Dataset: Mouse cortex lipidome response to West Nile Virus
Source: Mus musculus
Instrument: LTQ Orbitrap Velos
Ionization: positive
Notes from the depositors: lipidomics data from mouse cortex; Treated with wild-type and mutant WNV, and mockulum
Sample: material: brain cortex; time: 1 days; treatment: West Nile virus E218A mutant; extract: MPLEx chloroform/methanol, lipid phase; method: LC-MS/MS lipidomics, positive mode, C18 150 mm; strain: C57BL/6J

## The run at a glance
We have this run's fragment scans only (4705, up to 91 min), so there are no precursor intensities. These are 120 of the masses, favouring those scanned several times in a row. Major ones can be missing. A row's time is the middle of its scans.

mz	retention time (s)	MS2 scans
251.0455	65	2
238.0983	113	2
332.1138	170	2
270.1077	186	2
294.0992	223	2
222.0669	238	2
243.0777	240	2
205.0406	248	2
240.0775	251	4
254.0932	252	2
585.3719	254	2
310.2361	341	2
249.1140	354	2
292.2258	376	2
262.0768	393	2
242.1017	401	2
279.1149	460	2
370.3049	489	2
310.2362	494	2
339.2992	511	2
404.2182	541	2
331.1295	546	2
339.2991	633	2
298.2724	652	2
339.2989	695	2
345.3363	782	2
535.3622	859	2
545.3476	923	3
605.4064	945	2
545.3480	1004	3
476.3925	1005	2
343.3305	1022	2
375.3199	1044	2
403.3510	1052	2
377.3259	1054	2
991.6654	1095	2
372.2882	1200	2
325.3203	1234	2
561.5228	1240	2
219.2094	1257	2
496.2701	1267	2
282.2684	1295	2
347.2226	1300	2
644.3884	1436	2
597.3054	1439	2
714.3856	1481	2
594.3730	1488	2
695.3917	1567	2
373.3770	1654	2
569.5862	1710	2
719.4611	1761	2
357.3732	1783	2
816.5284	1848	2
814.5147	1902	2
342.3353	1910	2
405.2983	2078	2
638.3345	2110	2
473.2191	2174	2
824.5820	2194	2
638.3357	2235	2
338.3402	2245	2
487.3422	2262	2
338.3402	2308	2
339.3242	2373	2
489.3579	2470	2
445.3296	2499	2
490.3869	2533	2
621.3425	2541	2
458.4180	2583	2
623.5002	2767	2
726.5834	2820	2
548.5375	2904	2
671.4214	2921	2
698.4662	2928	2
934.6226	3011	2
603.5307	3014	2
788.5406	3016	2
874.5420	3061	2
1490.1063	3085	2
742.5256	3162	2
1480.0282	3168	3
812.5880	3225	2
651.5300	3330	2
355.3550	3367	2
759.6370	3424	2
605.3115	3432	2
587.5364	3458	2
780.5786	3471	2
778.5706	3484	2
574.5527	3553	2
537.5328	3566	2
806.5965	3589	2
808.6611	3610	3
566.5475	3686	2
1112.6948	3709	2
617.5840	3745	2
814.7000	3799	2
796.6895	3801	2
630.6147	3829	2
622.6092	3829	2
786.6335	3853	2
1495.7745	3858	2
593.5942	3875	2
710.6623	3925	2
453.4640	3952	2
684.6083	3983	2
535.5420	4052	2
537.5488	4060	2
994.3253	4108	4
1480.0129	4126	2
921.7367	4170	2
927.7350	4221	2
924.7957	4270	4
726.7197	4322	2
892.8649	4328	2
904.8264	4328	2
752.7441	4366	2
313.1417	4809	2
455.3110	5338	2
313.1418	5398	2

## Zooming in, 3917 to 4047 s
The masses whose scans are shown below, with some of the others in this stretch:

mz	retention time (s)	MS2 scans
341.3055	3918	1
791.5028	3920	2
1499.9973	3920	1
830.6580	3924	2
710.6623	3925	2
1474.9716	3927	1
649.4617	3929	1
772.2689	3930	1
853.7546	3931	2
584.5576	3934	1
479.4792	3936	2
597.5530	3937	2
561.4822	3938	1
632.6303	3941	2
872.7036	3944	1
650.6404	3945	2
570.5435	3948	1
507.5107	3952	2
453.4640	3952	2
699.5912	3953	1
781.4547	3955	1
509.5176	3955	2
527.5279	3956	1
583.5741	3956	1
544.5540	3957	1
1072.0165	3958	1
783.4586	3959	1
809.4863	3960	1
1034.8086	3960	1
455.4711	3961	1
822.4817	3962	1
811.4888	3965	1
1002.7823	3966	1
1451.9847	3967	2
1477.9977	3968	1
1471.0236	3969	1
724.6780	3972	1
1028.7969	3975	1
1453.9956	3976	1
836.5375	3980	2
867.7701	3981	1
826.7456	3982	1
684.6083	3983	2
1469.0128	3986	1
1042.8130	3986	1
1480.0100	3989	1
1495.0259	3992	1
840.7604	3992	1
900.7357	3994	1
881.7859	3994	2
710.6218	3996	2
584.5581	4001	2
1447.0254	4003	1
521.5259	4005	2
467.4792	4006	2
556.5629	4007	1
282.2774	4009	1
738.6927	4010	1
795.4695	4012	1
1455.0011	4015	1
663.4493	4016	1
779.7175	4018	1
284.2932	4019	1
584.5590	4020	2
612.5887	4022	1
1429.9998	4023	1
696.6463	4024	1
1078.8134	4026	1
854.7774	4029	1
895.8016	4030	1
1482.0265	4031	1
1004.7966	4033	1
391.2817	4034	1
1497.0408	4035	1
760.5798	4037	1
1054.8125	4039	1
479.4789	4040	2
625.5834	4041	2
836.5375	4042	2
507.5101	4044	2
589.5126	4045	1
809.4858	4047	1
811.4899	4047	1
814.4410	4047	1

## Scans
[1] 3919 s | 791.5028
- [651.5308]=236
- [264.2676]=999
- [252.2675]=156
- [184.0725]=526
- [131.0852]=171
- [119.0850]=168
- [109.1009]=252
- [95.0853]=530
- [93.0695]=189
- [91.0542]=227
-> By mass alone: 131.0852 C10H11+, 119.0850 C9H11+, 109.1009 C8H13+, 95.0853 C7H11+, 93.0695 C7H9+, 91.0542 C7H7+. Commonly read as 91.0542 (benzyl or tropylium), though other structures fit.

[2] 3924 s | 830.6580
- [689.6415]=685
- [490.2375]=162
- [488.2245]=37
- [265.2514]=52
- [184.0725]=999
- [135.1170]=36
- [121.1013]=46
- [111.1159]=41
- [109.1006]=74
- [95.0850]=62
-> Ion formula C47H93NO8P+; adduct and structure open. (p = 0.97). Class: Glycerophospholipids.
Assigned peaks: 95.0850 C7H11+ | 109.1006 C8H13+ | 111.1159 C8H15+ | 121.1013 C9H13+ | 184.0725 C5H15NO4P+ | 265.2514 C18H33O+ | 689.6415 C45H85O4+ (C2H8NO4P lost)

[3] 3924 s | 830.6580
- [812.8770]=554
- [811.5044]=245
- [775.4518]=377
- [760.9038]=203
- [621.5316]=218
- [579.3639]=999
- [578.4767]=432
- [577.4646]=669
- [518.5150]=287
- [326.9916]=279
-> Ion formula C47H93NO8P+; adduct and structure open. This scan alone may not settle the call.

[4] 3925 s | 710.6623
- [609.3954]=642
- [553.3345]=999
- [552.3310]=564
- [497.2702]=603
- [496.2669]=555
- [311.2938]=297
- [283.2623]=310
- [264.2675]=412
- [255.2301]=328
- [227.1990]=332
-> Ion formula probably C44H88NO5+.

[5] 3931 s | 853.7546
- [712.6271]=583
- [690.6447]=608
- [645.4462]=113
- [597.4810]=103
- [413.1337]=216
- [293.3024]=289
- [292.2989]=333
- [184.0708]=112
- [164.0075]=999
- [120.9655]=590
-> Unknown.

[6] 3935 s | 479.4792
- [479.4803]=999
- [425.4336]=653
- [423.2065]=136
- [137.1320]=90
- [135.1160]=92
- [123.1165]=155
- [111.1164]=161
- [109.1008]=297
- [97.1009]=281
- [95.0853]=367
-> Ion formula probably C32H63O2+. (p = 0.58).
Assigned peaks: 95.0853 C7H11+ | 97.1009 C7H13+ | 109.1008 C8H13+ | 111.1164 C8H15+ | 123.1165 C9H15+ | 135.1160 C10H15+ | 137.1320 C10H17+ | 425.4336 C28H57O2+ (C4H6 lost) | 479.4803 precursor

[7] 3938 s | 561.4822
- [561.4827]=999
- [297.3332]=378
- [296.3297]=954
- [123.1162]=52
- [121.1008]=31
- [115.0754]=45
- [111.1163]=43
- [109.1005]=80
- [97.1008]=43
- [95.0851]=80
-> By mass alone: 123.1162 C9H15+, 109.1005 C8H13+, 95.0851 C7H11+.

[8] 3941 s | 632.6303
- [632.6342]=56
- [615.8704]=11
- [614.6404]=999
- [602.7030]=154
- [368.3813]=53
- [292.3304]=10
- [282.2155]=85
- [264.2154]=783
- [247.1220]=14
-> Ion formula C42H82NO2+; adduct and structure open. This scan alone may not settle the call. Some main peaks are unassigned, so the spectrum may be mixed.

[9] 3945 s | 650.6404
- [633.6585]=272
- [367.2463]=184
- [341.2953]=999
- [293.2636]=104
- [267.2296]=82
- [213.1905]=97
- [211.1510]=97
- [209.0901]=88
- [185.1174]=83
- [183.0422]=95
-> Ion formula probably C42H84NO3+. This scan alone may not settle the call.

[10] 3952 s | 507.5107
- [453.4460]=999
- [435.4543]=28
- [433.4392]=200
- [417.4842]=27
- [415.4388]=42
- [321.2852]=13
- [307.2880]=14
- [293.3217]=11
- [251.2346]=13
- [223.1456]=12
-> Ion formula probably C34H67O2+. This scan alone may not settle the call. Some main peaks are unassigned, so the spectrum may be mixed.

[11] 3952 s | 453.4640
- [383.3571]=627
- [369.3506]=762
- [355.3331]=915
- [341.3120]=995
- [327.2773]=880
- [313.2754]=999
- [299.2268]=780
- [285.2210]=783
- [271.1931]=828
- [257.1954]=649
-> Ion formula probably C30H61O2+. Some main peaks are unassigned, so the spectrum may be mixed.

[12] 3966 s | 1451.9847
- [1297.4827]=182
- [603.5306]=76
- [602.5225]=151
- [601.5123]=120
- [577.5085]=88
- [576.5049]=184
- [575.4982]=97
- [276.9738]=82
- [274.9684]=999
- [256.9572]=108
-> Ion formula probably C81H145O17P2+. Another ion of the same compound would help confirm this.

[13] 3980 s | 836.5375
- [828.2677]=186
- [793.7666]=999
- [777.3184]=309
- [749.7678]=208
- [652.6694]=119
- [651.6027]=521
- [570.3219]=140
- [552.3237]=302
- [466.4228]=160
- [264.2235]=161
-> Ion formula C46H79NO10P+; adduct and structure open. This scan alone may not settle the call.

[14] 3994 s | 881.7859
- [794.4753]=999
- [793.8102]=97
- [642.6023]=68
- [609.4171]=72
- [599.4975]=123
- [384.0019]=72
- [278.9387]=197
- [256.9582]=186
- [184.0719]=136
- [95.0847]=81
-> Ion formula probably C53H105N2O7+. Another ion of the same compound would help confirm this. Some main peaks are unassigned, so the spectrum may be mixed.

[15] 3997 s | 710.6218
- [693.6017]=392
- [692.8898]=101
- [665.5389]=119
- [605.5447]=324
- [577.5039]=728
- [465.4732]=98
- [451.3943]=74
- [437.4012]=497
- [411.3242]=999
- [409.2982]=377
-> Ion formula C43H84NO6+; adduct and structure open. This scan alone may not settle the call.

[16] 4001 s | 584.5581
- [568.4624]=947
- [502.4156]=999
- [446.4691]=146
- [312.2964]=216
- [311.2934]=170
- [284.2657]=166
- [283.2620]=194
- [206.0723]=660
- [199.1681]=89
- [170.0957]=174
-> Ion formula probably C36H74NO4+. Some main peaks are unassigned, so the spectrum may be mixed.

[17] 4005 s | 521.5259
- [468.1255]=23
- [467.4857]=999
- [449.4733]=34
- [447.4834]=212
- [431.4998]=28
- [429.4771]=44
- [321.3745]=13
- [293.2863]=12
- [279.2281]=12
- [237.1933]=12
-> Likely inorganic or metal-containing ion. This scan alone may not settle the call. (p = 0.78)

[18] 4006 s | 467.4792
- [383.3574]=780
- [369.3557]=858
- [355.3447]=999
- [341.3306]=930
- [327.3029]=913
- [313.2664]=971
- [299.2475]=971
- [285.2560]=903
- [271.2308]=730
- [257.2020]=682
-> Ion formula probably C31H63O2+. This scan alone may not settle the call. Some main peaks are unassigned, so the spectrum may be mixed.

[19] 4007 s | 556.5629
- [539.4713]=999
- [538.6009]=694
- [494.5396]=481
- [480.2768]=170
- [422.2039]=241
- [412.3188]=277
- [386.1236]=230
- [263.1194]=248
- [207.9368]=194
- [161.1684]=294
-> Ion formula probably C35H74NO3+. This scan alone may not settle the call.

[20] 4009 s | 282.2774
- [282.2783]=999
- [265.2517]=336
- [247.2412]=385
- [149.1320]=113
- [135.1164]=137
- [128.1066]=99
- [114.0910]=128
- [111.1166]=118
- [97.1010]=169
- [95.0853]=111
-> A weak lead: FA 18:1 amide, C18H35NO, [M+H]+. (p = 0.53).
Assigned peaks: 95.0853 C7H11+ (C11H25NO lost) | 97.1010 C7H13+ (C11H23NO lost) | 111.1166 C8H15+ (C10H21NO lost) | 114.0910 C6H12NO+ (C12H24 lost) | 128.1066 C7H14NO+ (C11H22 lost) | 135.1164 C10H15+ | 149.1320 C11H17+ | 247.2412 C18H31+ (H2O + NH3 lost) | 265.2517 C18H33O+ (NH3 lost) | 282.2783 precursor

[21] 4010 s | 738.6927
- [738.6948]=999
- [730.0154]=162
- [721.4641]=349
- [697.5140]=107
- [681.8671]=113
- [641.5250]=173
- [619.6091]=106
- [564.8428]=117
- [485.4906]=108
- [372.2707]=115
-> Ion formula C46H92NO5+; adduct and structure open. This scan alone may not settle the call.

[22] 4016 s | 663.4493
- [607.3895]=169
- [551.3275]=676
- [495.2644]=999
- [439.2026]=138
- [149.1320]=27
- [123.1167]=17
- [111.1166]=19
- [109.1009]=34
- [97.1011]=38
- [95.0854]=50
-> Likely Tris(2,4-di-tert-butylphenyl)phosphate, CC(C)(C)c1ccc(OP(=O)(Oc2ccc(C(C)(C)C)cc2C(C)(C)C)Oc2ccc(C(C)(C)C)cc2C(C)(C)C)c(C(C)(C)C)c1 (C42H63O4P, [M+H]+). (p = 0.80).
Structure candidates for C42H63O4P [M+H]+, most likely first: Tris(2,4-di-tert-butylphenyl)phosphate, CC(C)(C)c1ccc(OP(=O)(Oc2ccc(C(C)(C)C)cc2C(C)(C)C)Oc2ccc(C(C)(C)C)cc2C(C)(C)C)c(C(C)(C)C)c1, p=0.80 | tris(3,5-ditert-butylphenyl) phosphate, CC(C)(C)c1cc(OP(=O)(Oc2cc(C(C)(C)C)cc(C(C)(C)C)c2)Oc2cc(C(C)(C)C)cc(C(C)(C)C)c2)cc(C(C)(C)C)c1, p=0.04 | none of these, p=0.16
Assigned peaks: 95.0854 C7H11+ | 439.2026 C26H32O4P+ | 495.2644 C30H40O4P+ (C12H24 lost) | 551.3275 C34H48O4P+ (C8H16 lost) | 607.3895 C38H56O4P+ (C4H8 lost)

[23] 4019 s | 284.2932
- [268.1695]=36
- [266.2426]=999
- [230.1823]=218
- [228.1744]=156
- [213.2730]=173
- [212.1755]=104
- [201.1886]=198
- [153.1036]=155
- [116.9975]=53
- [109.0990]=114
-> Ion formula C18H38NO+; adduct and structure open.

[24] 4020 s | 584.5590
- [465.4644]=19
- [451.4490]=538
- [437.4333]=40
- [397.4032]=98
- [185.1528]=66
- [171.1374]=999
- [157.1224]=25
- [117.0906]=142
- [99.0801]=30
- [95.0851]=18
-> Ion formula probably C36H74NO4+. This scan alone may not settle the call. (p = 0.72).
Assigned peaks: 117.0906 C6H13O2+ | 171.1374 C10H19O2+ | 185.1528 C11H21O2+ | 397.4032 C26H53O2+ (C10H21NO2 lost) | 437.4333 C29H57O2+ (C7H17NO2 lost) | 451.4490 C30H59O2+ (C6H15NO2 lost)

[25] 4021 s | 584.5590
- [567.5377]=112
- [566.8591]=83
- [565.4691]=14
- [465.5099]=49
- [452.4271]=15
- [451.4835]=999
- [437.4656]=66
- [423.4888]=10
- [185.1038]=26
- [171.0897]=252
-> Ion formula probably C36H74NO4+. This scan alone may not settle the call.

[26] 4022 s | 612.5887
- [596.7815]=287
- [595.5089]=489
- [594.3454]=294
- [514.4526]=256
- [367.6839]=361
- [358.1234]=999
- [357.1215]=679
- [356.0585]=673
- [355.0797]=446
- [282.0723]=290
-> Ion formula probably C38H78NO4+. Some main peaks are unassigned, so the spectrum may be mixed.

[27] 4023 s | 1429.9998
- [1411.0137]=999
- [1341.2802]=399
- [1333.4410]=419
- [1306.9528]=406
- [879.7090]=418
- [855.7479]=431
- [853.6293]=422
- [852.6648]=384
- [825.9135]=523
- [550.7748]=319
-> Ion formula probably C79H147O17P2+. Another ion of the same compound would help confirm this. Some main peaks are unassigned, so the spectrum may be mixed.

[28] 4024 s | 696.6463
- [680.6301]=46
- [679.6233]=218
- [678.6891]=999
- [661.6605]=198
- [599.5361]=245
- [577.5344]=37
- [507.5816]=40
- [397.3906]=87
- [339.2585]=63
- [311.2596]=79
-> Ion formula probably C43H86NO5+. Some main peaks are unassigned, so the spectrum may be mixed.

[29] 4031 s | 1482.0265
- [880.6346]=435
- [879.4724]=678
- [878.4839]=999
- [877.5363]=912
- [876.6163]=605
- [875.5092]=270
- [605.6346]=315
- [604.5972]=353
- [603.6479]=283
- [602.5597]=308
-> Ion formula probably C81H150NaO17P2+. The selected precursor is its M+2 isotope peak.

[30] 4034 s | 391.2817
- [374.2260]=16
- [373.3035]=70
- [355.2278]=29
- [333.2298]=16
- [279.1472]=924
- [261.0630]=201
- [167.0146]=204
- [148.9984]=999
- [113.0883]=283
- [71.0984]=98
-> Ion formula probably C24H39O4+. This scan alone may not settle the call. Some main peaks are unassigned, so the spectrum may be mixed.

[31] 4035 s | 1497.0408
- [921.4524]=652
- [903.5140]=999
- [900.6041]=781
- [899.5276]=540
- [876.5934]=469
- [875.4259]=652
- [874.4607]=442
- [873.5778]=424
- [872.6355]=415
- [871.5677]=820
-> Ion formula probably C81H153NNaO17P2+. Another ion of the same compound would help confirm this. Some main peaks are unassigned, so the spectrum may be mixed.

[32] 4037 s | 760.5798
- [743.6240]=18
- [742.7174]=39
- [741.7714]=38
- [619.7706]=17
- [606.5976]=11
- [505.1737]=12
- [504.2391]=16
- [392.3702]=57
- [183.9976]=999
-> Ion formula probably C42H83NO8P+. This scan alone may not settle the call.

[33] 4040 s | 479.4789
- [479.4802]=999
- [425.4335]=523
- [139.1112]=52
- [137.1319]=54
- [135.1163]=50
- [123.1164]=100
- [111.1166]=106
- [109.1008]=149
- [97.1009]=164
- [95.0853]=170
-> Ion formula probably C32H63O2+. (p = 0.58).
Assigned peaks: 95.0853 C7H11+ | 97.1009 C7H13+ | 109.1008 C8H13+ | 111.1166 C8H15+ | 123.1164 C9H15+ | 135.1163 C10H15+ | 137.1319 C10H17+ | 139.1112 C9H15O+ | 425.4335 C28H57O2+ (C4H6 lost) | 479.4802 precursor

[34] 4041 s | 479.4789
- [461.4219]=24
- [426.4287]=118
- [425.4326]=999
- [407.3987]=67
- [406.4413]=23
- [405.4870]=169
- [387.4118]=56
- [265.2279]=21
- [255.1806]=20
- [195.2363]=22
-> Ion formula probably C32H63O2+. This scan alone may not settle the call. (p = 0.74).
Assigned peaks: 425.4326 C28H57O2+ (C4H6 lost)

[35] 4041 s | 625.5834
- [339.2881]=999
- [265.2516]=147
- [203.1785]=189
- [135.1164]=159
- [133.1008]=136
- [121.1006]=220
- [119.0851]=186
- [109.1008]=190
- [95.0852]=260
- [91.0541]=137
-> Ion formula probably C38H77N2O4+. This scan alone may not settle the call. (p = 0.67).
Assigned peaks: 91.0541 C7H7+ | 95.0852 C7H11+ | 109.1008 C8H13+ | 119.0851 C9H11+ | 121.1006 C9H13+ | 133.1008 C10H13+ | 135.1164 C10H15+ | 203.1785 C15H23+ | 265.2516 C18H33O+ | 339.2881 C21H39O3+

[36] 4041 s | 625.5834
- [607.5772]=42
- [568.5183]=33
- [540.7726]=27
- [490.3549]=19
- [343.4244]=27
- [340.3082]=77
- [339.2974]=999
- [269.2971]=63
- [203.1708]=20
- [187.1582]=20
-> Ion formula probably C38H77N2O4+. This scan alone may not settle the call.

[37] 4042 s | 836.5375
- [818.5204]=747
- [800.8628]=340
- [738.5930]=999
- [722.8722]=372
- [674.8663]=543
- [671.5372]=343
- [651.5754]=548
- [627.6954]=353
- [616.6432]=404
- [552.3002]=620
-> Ion formula C46H79NO10P+; adduct and structure open. This scan alone may not settle the call.

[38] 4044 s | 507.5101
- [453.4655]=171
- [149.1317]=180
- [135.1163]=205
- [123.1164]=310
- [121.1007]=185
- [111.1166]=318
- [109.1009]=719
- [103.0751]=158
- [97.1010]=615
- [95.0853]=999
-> Ion formula probably C34H67O2+. (p = 0.52).
Assigned peaks: 95.0853 C7H11+ | 97.1010 C7H13+ | 103.0751 C5H11O2+ | 109.1009 C8H13+ | 111.1166 C8H15+ | 121.1007 C9H13+ | 123.1164 C9H15+ | 135.1163 C10H15+ | 149.1317 C11H17+ | 453.4655 C30H61O2+ (C4H6 lost)

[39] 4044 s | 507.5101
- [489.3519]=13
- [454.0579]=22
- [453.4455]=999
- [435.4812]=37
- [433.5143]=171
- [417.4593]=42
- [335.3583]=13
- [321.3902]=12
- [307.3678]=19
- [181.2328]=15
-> Ion formula probably C34H67O2+. This scan alone may not settle the call. Some main peaks are unassigned, so the spectrum may be mixed.

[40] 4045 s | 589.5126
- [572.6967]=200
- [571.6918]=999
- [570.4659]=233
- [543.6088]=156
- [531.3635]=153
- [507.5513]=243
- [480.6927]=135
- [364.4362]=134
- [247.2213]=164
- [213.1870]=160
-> Ion formula probably C36H70NaO4+. Another ion of the same compound would help confirm this.

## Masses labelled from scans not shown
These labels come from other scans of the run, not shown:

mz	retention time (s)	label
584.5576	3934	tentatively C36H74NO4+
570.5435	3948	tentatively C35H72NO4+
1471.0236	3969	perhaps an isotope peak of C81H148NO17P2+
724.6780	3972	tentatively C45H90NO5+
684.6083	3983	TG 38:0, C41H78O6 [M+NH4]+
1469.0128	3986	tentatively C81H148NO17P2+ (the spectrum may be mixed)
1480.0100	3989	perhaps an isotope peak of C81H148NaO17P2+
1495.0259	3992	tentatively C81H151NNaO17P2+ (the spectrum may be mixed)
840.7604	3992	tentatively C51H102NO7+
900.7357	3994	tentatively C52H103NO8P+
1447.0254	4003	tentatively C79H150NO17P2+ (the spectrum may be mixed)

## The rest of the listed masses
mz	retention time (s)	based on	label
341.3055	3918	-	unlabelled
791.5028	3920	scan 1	unlabelled
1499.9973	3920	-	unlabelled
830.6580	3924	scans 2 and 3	C47H93NO8P+
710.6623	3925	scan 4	tentatively C44H88NO5+
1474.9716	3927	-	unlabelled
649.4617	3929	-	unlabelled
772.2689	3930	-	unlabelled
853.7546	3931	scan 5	unlabelled
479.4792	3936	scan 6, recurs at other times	tentatively C32H63O2+ (perhaps background, or a peak's tail)
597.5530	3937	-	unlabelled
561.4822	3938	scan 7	unlabelled
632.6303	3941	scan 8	probably C42H82NO2+ (the spectrum may be mixed)
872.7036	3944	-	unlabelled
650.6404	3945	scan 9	tentatively C42H84NO3+
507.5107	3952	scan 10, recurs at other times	tentatively C34H67O2+ (the spectrum may be mixed) (perhaps background, or a peak's tail)
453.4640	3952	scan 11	tentatively C30H61O2+ (the spectrum may be mixed)
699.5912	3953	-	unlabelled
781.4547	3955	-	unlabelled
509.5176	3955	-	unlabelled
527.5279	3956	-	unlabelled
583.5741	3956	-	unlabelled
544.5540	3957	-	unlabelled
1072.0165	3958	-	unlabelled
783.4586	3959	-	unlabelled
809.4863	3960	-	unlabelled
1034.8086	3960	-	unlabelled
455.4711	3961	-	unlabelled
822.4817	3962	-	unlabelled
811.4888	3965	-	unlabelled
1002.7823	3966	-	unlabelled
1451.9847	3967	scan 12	tentatively C81H145O17P2+
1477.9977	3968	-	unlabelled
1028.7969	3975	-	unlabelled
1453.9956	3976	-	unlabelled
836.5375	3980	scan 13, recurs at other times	probably C46H79NO10P+ (perhaps background, or a peak's tail)
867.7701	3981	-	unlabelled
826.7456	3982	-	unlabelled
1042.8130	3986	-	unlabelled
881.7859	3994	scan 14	tentatively C53H105N2O7+ (the spectrum may be mixed)
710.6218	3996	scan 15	probably C43H84NO6+
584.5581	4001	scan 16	tentatively C36H74NO4+ (the spectrum may be mixed)
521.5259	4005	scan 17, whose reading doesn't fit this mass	unlabelled
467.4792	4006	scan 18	tentatively C31H63O2+ (the spectrum may be mixed)
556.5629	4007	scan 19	tentatively C35H74NO3+
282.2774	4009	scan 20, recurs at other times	tentatively FA 18:1 amide, C18H35NO [M+H]+, usually a lab contaminant (perhaps background, or a peak's tail)
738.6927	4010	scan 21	probably C46H92NO5+
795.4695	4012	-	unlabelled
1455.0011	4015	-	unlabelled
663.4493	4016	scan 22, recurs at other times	likely Tris(2,4-di-tert-butylphenyl)phosphate, C42H63O4P [M+H]+, usually a lab contaminant (perhaps background, or a peak's tail)
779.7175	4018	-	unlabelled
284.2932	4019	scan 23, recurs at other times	probably C18H38NO+ (perhaps background, or a peak's tail)
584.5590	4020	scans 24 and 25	tentatively C36H74NO4+
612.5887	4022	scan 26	tentatively C38H78NO4+ (the spectrum may be mixed)
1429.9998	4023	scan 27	tentatively C79H147O17P2+ (the spectrum may be mixed)
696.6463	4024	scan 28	tentatively C43H86NO5+ (the spectrum may be mixed)
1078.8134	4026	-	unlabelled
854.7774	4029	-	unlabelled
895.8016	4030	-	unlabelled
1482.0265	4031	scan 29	perhaps an isotope peak of C81H150NaO17P2+
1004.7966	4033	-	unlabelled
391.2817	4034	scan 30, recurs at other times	tentatively C24H39O4+ (the spectrum may be mixed) (perhaps background, or a peak's tail)
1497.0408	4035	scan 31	tentatively C81H153NNaO17P2+ (the spectrum may be mixed)
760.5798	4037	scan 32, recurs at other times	tentatively C42H83NO8P+ (perhaps background, or a peak's tail)
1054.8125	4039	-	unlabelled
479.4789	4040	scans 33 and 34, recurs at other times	tentatively C32H63O2+ (perhaps background, or a peak's tail)
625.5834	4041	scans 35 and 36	tentatively C38H77N2O4+
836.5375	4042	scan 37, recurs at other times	probably C46H79NO10P+ (perhaps background, or a peak's tail)
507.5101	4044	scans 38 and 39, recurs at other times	tentatively C34H67O2+ (perhaps background, or a peak's tail)
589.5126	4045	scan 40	tentatively C36H70NaO4+
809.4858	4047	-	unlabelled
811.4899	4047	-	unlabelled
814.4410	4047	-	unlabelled